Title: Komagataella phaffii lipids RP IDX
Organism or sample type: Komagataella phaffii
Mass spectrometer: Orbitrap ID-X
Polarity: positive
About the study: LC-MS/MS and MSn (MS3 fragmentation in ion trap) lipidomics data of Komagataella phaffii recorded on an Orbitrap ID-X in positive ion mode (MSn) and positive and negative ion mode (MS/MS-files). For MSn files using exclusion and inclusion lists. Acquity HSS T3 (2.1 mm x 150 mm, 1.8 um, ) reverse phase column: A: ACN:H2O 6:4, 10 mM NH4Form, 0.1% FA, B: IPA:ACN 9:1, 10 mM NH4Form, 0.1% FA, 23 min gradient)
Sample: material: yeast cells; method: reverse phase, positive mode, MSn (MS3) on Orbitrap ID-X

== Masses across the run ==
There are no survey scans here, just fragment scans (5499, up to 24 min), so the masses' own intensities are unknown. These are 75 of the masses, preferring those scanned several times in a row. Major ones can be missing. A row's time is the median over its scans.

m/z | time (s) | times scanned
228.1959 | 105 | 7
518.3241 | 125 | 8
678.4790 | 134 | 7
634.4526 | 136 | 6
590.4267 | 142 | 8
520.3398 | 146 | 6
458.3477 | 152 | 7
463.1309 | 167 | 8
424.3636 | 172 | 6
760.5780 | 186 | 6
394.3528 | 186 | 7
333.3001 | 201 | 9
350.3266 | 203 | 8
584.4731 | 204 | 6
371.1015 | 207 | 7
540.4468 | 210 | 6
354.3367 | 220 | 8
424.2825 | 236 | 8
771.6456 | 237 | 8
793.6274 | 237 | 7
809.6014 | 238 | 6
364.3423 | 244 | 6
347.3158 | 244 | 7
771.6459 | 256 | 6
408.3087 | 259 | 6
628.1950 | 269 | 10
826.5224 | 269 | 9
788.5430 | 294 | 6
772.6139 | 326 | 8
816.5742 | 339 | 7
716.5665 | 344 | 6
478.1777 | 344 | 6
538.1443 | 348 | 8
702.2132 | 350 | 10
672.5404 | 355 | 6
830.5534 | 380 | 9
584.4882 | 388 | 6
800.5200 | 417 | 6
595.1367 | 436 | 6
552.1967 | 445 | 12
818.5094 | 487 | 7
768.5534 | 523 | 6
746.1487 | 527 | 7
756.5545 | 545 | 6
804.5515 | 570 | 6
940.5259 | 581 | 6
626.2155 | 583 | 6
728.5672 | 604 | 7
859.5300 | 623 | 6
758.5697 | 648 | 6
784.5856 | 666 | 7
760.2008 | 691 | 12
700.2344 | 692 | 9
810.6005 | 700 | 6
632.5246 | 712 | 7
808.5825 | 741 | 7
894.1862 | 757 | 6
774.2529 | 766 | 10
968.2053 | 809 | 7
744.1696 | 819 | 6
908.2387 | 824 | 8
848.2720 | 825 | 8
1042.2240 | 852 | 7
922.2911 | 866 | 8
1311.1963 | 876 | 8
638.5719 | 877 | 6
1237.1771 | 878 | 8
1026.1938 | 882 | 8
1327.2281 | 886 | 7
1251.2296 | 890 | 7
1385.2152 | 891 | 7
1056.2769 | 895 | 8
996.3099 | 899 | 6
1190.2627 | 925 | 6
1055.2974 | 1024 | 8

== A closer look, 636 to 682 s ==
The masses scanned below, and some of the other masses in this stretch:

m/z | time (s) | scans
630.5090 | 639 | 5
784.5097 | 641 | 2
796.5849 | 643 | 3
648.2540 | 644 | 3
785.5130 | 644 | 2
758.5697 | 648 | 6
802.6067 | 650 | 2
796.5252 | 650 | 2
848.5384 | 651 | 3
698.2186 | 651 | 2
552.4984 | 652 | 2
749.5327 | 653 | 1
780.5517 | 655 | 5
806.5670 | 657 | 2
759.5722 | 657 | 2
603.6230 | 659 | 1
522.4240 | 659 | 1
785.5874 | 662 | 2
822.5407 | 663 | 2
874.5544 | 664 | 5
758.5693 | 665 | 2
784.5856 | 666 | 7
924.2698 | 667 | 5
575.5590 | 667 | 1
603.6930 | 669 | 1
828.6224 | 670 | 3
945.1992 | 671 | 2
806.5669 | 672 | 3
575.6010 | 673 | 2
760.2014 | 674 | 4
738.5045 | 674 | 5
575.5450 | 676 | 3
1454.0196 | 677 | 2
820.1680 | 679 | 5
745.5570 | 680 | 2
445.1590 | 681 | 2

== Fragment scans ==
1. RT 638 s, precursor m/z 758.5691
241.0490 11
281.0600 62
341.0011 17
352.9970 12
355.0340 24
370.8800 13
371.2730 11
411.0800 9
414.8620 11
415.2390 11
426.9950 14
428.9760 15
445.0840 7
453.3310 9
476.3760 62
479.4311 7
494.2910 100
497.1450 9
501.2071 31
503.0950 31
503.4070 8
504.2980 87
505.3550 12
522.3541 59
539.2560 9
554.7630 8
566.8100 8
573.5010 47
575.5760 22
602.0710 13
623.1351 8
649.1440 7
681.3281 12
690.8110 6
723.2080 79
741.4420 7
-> Tentative composition C42H81NO8P+. A better scan would help confirm this.

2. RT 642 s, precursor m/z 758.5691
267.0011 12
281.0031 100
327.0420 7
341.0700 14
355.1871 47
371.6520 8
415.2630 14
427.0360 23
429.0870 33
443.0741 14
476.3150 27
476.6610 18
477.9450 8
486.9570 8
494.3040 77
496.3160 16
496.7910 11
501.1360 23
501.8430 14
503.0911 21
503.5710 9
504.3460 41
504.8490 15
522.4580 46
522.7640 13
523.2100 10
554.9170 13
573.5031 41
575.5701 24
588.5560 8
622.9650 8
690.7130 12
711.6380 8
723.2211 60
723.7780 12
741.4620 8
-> Tentative composition C42H81NO8P+. A better scan would help confirm this.

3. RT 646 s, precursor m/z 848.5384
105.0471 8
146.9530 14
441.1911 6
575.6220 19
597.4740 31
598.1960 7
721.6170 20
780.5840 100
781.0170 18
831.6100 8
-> Tentative composition C45H80NNaO10P+. Another ion of the same compound would help confirm this. Some main peaks are unassigned, so the spectrum may be mixed.

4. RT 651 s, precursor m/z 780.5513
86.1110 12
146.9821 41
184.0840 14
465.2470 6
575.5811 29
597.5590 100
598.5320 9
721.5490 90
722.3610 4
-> Tentative composition C42H80NNaO8P+. Class: Glycerophospholipids.
Peaks: m/z 146.9821 C2H5NaO4P+ | m/z 597.5590 C41H73O2+ | m/z 721.5490 C41H79NaO6P+ (CHNO2 lost)

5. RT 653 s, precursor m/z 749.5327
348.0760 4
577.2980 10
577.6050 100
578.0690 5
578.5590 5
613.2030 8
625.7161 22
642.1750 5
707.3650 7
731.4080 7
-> Tentative composition C40H78O10P+. Another ion of the same compound would help confirm this. Some main peaks are unassigned, so the spectrum may be mixed.

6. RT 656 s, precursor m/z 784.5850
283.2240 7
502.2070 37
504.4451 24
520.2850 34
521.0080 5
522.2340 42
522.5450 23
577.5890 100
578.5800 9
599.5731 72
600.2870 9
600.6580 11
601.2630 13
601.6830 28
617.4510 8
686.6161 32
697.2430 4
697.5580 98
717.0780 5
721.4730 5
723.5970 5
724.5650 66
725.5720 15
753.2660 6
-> Tentative composition C44H83NO8P+.

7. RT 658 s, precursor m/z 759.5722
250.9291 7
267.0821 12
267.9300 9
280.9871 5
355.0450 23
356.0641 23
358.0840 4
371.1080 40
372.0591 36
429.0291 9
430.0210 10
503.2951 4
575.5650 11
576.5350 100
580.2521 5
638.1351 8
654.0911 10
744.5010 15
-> Tentative composition C42H81NO8P+. What was isolated is the M+1 isotope of that ion.

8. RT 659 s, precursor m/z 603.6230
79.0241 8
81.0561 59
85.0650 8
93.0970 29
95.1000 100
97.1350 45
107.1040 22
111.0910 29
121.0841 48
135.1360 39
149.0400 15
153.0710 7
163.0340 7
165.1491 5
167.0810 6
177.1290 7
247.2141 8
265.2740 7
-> Low-mass fragments fit 167.0810 C8H11N2O2+, 111.0910 C6H11N2+, 85.0650 C5H9O+. Formula: undetermined. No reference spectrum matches.

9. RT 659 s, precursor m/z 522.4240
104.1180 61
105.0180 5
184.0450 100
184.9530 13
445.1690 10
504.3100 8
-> Low-mass fragments fit 105.0180 C3H5O4+, 104.1180 C4H14N3+. Formula: undetermined. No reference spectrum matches.

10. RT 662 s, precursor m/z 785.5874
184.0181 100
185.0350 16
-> Tentative composition C44H83NO8P+. What was isolated is the M+1 isotope of that ion.

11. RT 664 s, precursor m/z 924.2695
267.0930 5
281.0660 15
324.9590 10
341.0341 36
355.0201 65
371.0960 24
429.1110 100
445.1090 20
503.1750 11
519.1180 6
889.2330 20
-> Reads as siloxane background ion. A better scan would help confirm this.

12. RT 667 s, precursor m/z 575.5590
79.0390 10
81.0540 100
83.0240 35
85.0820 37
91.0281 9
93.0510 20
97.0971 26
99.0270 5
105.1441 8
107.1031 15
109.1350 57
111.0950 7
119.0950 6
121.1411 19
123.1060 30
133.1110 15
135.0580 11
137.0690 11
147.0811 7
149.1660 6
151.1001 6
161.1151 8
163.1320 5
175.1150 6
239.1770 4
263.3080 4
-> Low-mass fragments fit 83.0240 C3H3N2O+, 79.0390 C2H7O3+. Formula: undetermined. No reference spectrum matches.

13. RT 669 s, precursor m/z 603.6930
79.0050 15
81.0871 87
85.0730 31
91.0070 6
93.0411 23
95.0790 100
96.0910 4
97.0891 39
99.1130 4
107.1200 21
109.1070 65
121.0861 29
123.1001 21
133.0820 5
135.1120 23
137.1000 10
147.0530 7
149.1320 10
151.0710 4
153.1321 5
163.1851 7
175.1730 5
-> Low-mass fragments fit 149.1320 C11H17+, 121.0861 C5H13O3+. Formula: undetermined. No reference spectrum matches.

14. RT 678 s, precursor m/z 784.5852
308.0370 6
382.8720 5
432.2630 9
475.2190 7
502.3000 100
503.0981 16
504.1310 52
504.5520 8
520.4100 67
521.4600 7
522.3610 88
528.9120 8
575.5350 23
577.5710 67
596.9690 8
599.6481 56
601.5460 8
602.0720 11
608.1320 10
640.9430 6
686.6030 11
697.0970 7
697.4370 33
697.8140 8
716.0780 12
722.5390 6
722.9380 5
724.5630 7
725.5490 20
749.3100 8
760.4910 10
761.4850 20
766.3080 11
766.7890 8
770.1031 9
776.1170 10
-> Tentative composition C44H83NO8P+. Some main peaks are unassigned, so the spectrum may be mixed.

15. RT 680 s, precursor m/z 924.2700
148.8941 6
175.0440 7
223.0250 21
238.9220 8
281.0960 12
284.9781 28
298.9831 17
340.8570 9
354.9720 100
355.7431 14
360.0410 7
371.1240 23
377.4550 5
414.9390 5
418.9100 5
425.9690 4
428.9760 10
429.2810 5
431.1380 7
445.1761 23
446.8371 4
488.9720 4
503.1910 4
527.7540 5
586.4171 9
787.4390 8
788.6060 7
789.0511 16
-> Reads as siloxane background ion. A better scan would help confirm this.

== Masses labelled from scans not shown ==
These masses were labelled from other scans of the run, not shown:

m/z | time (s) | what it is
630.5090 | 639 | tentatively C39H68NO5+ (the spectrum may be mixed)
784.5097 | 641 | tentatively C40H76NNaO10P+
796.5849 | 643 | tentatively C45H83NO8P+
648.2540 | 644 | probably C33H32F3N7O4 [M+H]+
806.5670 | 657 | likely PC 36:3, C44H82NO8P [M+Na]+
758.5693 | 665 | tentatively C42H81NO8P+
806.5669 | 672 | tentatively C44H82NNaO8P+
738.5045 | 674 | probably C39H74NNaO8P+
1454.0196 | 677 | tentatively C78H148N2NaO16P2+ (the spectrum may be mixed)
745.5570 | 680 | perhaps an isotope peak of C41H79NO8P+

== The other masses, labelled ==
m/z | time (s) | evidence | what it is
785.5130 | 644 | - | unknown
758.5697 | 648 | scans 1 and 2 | tentatively C42H81NO8P+
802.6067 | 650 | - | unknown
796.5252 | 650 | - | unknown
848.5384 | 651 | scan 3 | tentatively C45H80NNaO10P+ (the spectrum may be mixed)
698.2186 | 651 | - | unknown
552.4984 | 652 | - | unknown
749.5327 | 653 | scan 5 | tentatively C40H78O10P+ (the spectrum may be mixed)
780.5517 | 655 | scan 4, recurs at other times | tentatively C42H80NNaO8P+ (perhaps background, or a peak's tail)
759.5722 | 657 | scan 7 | perhaps an isotope peak of C42H81NO8P+
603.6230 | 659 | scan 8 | unknown
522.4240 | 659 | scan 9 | unknown
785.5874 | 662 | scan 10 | perhaps an isotope peak of C44H83NO8P+
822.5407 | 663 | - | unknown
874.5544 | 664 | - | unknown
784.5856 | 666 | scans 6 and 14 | tentatively C44H83NO8P+
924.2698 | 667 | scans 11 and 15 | probably a siloxane background ion
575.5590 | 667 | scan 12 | unknown
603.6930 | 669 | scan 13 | unknown
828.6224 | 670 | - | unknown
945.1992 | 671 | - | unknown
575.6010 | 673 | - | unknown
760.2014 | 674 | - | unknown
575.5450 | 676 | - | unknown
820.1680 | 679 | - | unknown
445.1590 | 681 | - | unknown